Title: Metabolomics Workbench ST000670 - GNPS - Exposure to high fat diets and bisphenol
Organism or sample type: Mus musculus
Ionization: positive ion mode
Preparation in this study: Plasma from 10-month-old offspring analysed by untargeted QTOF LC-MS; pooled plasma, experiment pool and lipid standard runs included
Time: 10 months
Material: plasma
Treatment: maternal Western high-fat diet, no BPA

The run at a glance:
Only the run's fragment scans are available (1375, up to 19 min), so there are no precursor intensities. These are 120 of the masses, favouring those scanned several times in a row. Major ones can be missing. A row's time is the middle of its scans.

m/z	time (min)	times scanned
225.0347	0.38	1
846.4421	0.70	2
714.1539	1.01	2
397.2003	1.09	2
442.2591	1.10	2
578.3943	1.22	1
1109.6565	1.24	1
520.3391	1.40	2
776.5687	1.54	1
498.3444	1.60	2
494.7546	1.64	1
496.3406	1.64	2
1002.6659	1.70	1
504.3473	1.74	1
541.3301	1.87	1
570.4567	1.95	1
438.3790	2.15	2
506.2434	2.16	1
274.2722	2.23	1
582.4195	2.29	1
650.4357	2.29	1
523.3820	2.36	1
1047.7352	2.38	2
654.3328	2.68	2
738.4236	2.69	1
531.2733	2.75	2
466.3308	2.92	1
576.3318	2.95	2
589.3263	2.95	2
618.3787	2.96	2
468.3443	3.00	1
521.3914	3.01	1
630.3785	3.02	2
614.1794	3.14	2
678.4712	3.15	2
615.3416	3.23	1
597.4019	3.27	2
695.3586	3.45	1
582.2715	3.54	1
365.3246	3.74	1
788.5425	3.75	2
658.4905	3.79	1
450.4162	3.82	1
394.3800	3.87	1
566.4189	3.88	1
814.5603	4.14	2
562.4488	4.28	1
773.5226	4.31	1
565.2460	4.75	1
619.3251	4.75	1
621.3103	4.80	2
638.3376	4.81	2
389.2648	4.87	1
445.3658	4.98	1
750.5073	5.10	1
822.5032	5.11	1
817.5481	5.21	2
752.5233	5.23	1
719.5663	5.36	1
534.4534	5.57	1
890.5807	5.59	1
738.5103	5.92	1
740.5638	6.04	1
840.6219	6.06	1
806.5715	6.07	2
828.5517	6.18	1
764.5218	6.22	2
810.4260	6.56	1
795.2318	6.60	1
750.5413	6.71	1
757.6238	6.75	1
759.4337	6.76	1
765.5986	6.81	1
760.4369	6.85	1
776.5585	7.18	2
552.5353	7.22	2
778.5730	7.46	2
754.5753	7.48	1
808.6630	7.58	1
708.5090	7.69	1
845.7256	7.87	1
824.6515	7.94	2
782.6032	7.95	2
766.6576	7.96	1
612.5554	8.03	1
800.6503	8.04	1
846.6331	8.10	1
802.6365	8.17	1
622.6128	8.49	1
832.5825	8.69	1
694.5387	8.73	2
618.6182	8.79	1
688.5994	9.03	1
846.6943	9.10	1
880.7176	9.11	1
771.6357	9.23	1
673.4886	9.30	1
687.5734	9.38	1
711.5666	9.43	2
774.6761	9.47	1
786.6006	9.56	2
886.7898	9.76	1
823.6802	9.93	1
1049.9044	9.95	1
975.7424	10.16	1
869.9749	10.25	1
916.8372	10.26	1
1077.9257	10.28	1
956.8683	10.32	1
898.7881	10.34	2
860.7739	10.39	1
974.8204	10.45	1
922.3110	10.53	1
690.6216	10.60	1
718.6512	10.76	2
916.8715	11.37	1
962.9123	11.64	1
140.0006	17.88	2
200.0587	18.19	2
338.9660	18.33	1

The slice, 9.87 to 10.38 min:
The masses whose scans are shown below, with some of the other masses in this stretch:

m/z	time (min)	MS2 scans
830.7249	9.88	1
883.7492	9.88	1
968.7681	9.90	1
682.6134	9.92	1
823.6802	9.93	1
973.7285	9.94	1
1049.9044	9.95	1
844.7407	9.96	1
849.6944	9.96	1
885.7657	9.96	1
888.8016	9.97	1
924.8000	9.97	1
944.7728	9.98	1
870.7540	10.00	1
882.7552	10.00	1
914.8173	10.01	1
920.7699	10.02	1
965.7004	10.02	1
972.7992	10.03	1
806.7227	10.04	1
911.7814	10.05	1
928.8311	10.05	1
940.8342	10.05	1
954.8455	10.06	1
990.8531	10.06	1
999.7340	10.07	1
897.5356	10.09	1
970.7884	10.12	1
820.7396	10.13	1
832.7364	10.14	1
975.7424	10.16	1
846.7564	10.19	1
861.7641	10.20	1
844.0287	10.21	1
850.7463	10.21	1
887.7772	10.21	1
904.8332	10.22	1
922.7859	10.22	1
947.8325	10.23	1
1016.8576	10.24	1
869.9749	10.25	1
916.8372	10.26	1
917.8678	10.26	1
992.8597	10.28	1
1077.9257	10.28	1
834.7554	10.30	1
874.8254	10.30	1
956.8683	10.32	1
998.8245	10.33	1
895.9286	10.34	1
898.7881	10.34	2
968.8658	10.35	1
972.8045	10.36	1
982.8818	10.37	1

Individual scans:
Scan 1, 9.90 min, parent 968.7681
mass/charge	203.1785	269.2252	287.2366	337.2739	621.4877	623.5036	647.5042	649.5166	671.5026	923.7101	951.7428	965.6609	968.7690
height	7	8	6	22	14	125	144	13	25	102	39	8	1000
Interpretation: Level 3: TG 60:12 | C63H98O6 | [M+NH4]+. Sum composition; the individual chains are not resolved.
Annotated peaks:
968.7690 = C63H102NO6+ (precursor)
951.7428 = C63H99O6+ (NH3 lost)
923.7101 = C61H95O6+ (C2H7N lost)
671.5026 = C45H67O4+
649.5166 = C43H69O4+
647.5042 = C43H67O4+
623.5036 = C41H67O4+
621.4877 = C41H65O4+
337.2739 = C21H37O3+
287.2366 = C20H31O+
269.2252 = C20H29+
203.1785 = C15H23+

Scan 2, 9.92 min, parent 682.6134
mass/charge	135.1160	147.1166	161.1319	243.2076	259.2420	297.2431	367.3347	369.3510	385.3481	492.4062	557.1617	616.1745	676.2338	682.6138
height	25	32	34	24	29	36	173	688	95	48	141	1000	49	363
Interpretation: Composition C45H80NO3+; not identified further.

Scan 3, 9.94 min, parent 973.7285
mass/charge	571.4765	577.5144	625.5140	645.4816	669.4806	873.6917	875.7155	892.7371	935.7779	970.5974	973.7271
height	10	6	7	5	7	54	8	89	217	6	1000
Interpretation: Elutes with scan 1, and the two masses fit one molecule, C63H98O6, as [M+NH4]+ there and [M+Na]+ here. The ion is then C63H98NaO6+.

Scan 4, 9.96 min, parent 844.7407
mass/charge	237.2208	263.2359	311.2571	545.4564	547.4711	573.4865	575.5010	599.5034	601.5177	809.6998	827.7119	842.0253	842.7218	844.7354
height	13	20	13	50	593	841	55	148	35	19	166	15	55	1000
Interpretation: Level 3: TG 50:4 | C53H94O6 | [M+NH4]+. Only the total of carbons and double bonds is known.
Annotated peaks:
844.7354 = C53H98NO6+ (precursor)
827.7119 = C53H95O6+ (NH3 lost)
601.5177 = C39H69O4+
599.5034 = C39H67O4+
575.5010 = C37H67O4+
573.4865 = C37H65O4+
547.4711 = C35H63O4+
545.4564 = C35H61O4+

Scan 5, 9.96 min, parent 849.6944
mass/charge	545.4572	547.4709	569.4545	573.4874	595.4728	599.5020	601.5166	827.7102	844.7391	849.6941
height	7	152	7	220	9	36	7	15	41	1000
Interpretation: Appears at about the same time as scan 4, and the two masses fit one molecule, C53H94O6, as [M+NH4]+ there and [M+Na]+ here. That would make the ion C53H94NaO6+.

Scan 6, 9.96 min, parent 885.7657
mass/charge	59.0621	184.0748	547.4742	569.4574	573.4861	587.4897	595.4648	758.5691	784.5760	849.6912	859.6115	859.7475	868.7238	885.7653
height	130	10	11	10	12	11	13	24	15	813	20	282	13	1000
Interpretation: Composition C55H101N2O6+; not identified further. This ion alone may not settle the call.

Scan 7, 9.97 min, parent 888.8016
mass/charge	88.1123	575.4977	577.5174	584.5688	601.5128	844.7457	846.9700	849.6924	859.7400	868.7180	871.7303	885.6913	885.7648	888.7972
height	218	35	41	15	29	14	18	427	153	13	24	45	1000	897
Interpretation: Composition C56H106NO6+; not identified further. Some main peaks are unassigned, so the spectrum may be mixed.

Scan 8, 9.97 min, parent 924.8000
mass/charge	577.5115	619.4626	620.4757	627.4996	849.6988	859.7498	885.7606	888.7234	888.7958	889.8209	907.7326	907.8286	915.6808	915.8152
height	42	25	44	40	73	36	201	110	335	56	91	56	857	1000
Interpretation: Best ion formula, uncertain: C59H106NO6+.

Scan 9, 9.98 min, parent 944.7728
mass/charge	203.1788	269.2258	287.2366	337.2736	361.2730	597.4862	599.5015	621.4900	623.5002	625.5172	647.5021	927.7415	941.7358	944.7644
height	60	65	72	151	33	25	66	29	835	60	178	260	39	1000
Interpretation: triacylglycerol; TG 58:10; C61H98O6; [M+NH4]+. Sum composition; the individual chains are not resolved.
Annotated peaks:
944.7644 = C61H102NO6+ (precursor)
927.7415 = C61H99O6+ (NH3 lost)
647.5021 = C43H67O4+
625.5172 = C41H69O4+
623.5002 = C41H67O4+
599.5015 = C39H67O4+
337.2736 = C21H37O3+
287.2366 = C20H31O+
269.2258 = C20H29+
203.1788 = C15H23+

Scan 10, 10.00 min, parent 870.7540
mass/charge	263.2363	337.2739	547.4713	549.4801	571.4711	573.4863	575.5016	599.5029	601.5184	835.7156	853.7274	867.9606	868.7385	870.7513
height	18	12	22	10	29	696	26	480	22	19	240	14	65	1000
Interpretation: [M+NH4]+ of TG 52:5, C55H96O6 (rule-based lipid annotation). Sum composition; the individual chains are not resolved.
Annotated peaks:
870.7513 = C55H100NO6+ (precursor)
853.7274 = C55H97O6+ (NH3 lost)
599.5029 = C39H67O4+
573.4863 = C37H65O4+
571.4711 = C37H63O4+

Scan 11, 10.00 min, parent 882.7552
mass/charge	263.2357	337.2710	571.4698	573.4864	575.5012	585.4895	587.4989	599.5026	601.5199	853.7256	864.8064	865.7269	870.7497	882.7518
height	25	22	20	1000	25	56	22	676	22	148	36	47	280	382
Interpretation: Best ion formula, uncertain: C56H100NO6+.
Annotated peaks:
882.7518 = C56H100NO6+ (precursor)
865.7269 = C56H97O6+ (NH3 lost)
853.7256 = C55H97O6+ (CH3N lost)
599.5026 = C39H67O4+
585.4895 = C38H65O4+
573.4864 = C37H65O4+

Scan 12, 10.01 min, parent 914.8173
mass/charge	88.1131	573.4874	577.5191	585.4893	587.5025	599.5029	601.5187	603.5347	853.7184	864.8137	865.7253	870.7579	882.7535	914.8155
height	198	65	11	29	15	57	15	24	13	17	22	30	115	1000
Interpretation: Best ion formula, uncertain: C58H108NO6+.
Annotated peaks:
914.8155 = C58H108NO6+ (precursor)
870.7579 = C55H100NO6+ (C3H8 lost)
603.5347 = C39H71O4+
601.5187 = C39H69O4+
599.5029 = C39H67O4+
587.5025 = C38H67O4+
585.4893 = C38H65O4+
577.5191 = C37H69O4+
573.4874 = C37H65O4+

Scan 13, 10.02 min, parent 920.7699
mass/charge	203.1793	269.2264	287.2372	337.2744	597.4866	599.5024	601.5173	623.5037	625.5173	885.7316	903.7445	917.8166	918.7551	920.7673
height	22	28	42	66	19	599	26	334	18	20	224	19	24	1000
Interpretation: Lipid: TG 56:8 (C59H98O6, [M+NH4]+). Only the total of carbons and double bonds is known.
Annotated peaks:
920.7673 = C59H102NO6+ (precursor)
903.7445 = C59H99O6+ (NH3 lost)
623.5037 = C41H67O4+
601.5173 = C39H69O4+
599.5024 = C39H67O4+
337.2744 = C21H37O3+
287.2372 = C20H31O+
269.2264 = C20H29+

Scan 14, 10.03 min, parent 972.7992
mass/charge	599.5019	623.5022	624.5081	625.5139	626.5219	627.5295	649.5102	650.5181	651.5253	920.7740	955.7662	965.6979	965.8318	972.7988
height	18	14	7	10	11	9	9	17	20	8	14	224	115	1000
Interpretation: Composition C63H106NO6+; not identified further.

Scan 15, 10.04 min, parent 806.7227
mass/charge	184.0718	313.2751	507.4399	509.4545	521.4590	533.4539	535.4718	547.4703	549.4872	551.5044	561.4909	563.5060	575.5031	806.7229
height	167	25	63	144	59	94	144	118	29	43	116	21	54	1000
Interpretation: Lipid: TG 47:2 (C50H92O6, [M+NH4]+). Sum composition; the individual chains are not resolved.
Annotated peaks:
806.7229 = C50H96NO6+ (precursor)
575.5031 = C37H67O4+
563.5060 = C36H67O4+
561.4909 = C36H65O4+
551.5044 = C35H67O4+
549.4872 = C35H65O4+
547.4703 = C35H63O4+
535.4718 = C34H63O4+
533.4539 = C34H61O4+
521.4590 = C33H61O4+
509.4545 = C32H61O4+
507.4399 = C32H59O4+
313.2751 = C19H37O3+

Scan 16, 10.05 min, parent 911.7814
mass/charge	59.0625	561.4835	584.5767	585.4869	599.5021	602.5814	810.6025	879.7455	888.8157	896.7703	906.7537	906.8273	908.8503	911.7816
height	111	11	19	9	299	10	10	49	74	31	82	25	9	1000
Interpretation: Best ion formula, uncertain: C57H103N2O6+. This ion alone may not settle the call.

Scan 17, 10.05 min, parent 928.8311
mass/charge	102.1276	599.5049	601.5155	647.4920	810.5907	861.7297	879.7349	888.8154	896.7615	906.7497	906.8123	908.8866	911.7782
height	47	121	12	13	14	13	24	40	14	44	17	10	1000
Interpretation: Best ion formula, uncertain: C59H110NO6+. Some main peaks are unassigned, so the spectrum may be mixed.

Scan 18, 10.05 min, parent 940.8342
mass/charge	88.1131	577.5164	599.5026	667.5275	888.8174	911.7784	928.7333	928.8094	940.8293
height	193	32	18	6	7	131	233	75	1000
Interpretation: Composition C60H110NO6+; not identified further. This scan alone may not settle the call.

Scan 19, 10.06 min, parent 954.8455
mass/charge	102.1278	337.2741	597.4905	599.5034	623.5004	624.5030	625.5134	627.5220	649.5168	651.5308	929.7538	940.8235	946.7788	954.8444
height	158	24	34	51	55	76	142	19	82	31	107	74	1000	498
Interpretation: Best ion formula, uncertain: C61H112NO6+. This scan alone may not settle the call. Some main peaks are unassigned, so the spectrum may be mixed.

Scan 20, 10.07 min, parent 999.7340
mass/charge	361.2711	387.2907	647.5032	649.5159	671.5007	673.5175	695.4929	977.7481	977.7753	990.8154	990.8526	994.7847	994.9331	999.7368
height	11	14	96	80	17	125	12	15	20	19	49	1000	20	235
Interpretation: Composition C65H100NaO6+; not identified further. This ion alone may not settle the call.

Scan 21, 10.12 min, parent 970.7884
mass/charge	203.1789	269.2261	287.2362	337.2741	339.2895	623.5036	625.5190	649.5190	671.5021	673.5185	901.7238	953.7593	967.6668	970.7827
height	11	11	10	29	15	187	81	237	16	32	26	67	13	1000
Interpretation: Lipid: TG 60:11 (C63H100O6, [M+NH4]+). Sum composition; the individual chains are not resolved.
Annotated peaks:
970.7827 = C63H104NO6+ (precursor)
953.7593 = C63H101O6+ (NH3 lost)
901.7238 = C59H97O6+ (C4H7N lost)
673.5185 = C45H69O4+
671.5021 = C45H67O4+
649.5190 = C43H69O4+
625.5190 = C41H69O4+
623.5036 = C41H67O4+
339.2895 = C21H39O3+
337.2741 = C21H37O3+
287.2362 = C20H31O+
269.2261 = C20H29+
203.1789 = C15H23+

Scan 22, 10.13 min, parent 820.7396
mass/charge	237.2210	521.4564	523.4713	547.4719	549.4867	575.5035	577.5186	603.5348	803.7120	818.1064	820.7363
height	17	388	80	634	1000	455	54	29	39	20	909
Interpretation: Lipid: TG 48:2 (C51H94O6, [M+NH4]+).
Annotated peaks:
820.7363 = C51H98NO6+ (precursor)
577.5186 = C37H69O4+
575.5035 = C37H67O4+
549.4867 = C35H65O4+
547.4719 = C35H63O4+
523.4713 = C33H63O4+
521.4564 = C33H61O4+

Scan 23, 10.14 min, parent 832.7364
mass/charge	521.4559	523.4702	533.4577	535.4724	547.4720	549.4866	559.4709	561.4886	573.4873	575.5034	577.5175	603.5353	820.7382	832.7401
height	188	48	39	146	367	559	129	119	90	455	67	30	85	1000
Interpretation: triacylglycerol; TG 49:3; C52H94O6; [M+NH4]+.
Annotated peaks:
832.7401 = C52H98NO6+ (precursor)
603.5353 = C39H71O4+
577.5175 = C37H69O4+
575.5034 = C37H67O4+
573.4873 = C37H65O4+
561.4886 = C36H65O4+
559.4709 = C36H63O4+
549.4866 = C35H65O4+
547.4720 = C35H63O4+
535.4724 = C34H63O4+
533.4577 = C34H61O4+
523.4702 = C33H63O4+
521.4559 = C33H61O4+

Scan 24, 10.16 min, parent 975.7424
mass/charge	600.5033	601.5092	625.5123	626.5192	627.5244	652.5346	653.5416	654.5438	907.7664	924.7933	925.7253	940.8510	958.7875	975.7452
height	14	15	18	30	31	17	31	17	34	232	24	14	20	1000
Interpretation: Comes out with scan 21, and the two masses fit one molecule, C63H100O6, as [M+NH4]+ there and [M+Na]+ here. That would make the ion C63H100NaO6+.

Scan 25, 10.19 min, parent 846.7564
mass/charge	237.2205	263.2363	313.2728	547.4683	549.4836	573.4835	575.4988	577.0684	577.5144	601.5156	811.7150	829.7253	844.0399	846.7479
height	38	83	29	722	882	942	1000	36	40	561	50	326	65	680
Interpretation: [M+NH4]+ of TG 50:3, C53H96O6 (rule-based lipid annotation). Sum composition; the individual chains are not resolved.
Annotated peaks:
846.7479 = C53H100NO6+ (precursor)
829.7253 = C53H97O6+ (NH3 lost)
811.7150 = C53H95O5+ (H2O + NH3 lost)
601.5156 = C39H69O4+
577.5144 = C37H69O4+
575.4988 = C37H67O4+
573.4835 = C37H65O4+
549.4836 = C35H65O4+
547.4683 = C35H63O4+
263.2363 = C18H31O+

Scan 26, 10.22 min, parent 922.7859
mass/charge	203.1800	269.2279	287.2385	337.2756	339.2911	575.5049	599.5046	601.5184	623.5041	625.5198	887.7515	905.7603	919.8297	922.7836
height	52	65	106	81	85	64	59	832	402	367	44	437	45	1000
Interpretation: Level 3: TG 56:7 | C59H100O6 | [M+NH4]+.
Annotated peaks:
922.7836 = C59H104NO6+ (precursor)
905.7603 = C59H101O6+ (NH3 lost)
887.7515 = C59H99O5+ (H2O + NH3 lost)
625.5198 = C41H69O4+
623.5041 = C41H67O4+
601.5184 = C39H69O4+
599.5046 = C39H67O4+
575.5049 = C37H67O4+
287.2385 = C20H31O+
269.2279 = C20H29+
203.1800 = C15H23+

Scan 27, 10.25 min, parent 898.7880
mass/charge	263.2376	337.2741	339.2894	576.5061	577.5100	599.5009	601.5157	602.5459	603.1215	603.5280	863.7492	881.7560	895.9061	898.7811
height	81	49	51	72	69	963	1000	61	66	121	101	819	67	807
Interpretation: [M+NH4]+ of TG 54:5, C57H100O6 (rule-based lipid annotation). Only the total of carbons and double bonds is known.
Annotated peaks:
898.7811 = C57H104NO6+ (precursor)
881.7560 = C57H101O6+ (NH3 lost)
863.7492 = C57H99O5+ (H2O + NH3 lost)
601.5157 = C39H69O4+
599.5009 = C39H67O4+
339.2894 = C21H39O3+
337.2741 = C21H37O3+
263.2376 = C18H31O+

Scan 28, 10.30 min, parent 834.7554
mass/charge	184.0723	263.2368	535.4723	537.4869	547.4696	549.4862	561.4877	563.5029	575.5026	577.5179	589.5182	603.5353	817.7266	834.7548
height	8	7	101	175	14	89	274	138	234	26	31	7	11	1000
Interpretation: [M+NH4]+ of TG 49:2, C52H96O6 (rule-based lipid annotation).
Annotated peaks:
834.7548 = C52H100NO6+ (precursor)
589.5182 = C38H69O4+
577.5179 = C37H69O4+
575.5026 = C37H67O4+
563.5029 = C36H67O4+
561.4877 = C36H65O4+
549.4862 = C35H65O4+
547.4696 = C35H63O4+
537.4869 = C34H65O4+
535.4723 = C34H63O4+

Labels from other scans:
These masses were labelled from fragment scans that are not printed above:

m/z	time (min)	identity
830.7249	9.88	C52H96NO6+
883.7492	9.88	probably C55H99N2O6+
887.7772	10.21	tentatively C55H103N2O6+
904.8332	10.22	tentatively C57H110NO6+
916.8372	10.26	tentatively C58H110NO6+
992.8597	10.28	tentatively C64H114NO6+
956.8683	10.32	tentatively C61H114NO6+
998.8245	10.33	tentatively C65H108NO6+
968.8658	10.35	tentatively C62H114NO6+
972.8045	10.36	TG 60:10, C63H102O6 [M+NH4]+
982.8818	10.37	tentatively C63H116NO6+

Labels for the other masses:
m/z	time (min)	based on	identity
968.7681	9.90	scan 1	TG 60:12, C63H98O6 [M+NH4]+
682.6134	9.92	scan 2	probably C45H80NO3+
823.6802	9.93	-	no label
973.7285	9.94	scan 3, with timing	probably [M+Na]+ of the molecule that gives 968.7681 (TG 60:12)
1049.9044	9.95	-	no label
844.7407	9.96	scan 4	TG 50:4, C53H94O6 [M+NH4]+
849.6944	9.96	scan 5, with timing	probably [M+Na]+ of the molecule that gives 844.7407 (TG 50:4)
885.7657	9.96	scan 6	probably C55H101N2O6+
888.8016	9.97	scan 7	probably C56H106NO6+ (the spectrum may be mixed)
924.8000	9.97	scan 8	tentatively C59H106NO6+
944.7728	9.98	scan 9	TG 58:10, C61H98O6 [M+NH4]+
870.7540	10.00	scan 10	TG 52:5, C55H96O6 [M+NH4]+
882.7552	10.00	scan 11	tentatively C56H100NO6+
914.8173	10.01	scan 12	tentatively C58H108NO6+
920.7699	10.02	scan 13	TG 56:8, C59H98O6 [M+NH4]+
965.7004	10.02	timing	probably [M+K]+ of the molecule that gives 944.7728 (TG 58:10)
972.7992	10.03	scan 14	probably C63H106NO6+
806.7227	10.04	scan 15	TG 47:2, C50H92O6 [M+NH4]+
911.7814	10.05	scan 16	tentatively C57H103N2O6+
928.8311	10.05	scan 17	tentatively C59H110NO6+ (the spectrum may be mixed)
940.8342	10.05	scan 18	probably C60H110NO6+
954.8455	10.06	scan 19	tentatively C61H112NO6+ (the spectrum may be mixed)
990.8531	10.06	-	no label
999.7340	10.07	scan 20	probably C65H100NaO6+
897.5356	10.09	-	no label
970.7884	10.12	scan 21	TG 60:11, C63H100O6 [M+NH4]+
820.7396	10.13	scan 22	TG 48:2, C51H94O6 [M+NH4]+
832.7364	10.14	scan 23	TG 49:3, C52H94O6 [M+NH4]+
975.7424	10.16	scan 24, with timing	probably [M+Na]+ of the molecule that gives 970.7884 (TG 60:11)
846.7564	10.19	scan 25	TG 50:3, C53H96O6 [M+NH4]+
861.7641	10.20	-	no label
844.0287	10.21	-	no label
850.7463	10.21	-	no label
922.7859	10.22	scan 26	TG 56:7, C59H100O6 [M+NH4]+
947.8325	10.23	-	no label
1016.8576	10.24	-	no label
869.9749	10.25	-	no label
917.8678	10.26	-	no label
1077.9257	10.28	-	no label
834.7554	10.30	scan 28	TG 49:2, C52H96O6 [M+NH4]+
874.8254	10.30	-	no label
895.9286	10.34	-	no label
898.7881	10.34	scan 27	TG 54:5, C57H100O6 [M+NH4]+

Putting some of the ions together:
- At 9.90 min, 2 masses probably come from one molecule, TG 60:12 (C63H98O6): 968.7681 [M+NH4]+ and 973.7285 [M+Na]+.
- At 9.96 min, 2 masses probably come from one molecule, TG 50:4 (C53H94O6): 844.7407 [M+NH4]+ and 849.6944 [M+Na]+.
- At 9.98 min, 2 masses probably come from one molecule, TG 58:10 (C61H98O6): 944.7728 [M+NH4]+ and 965.7004 [M+K]+.
- At 10.12 min, 2 masses probably come from one molecule, TG 60:11 (C63H100O6): 970.7884 [M+NH4]+ and 975.7424 [M+Na]+.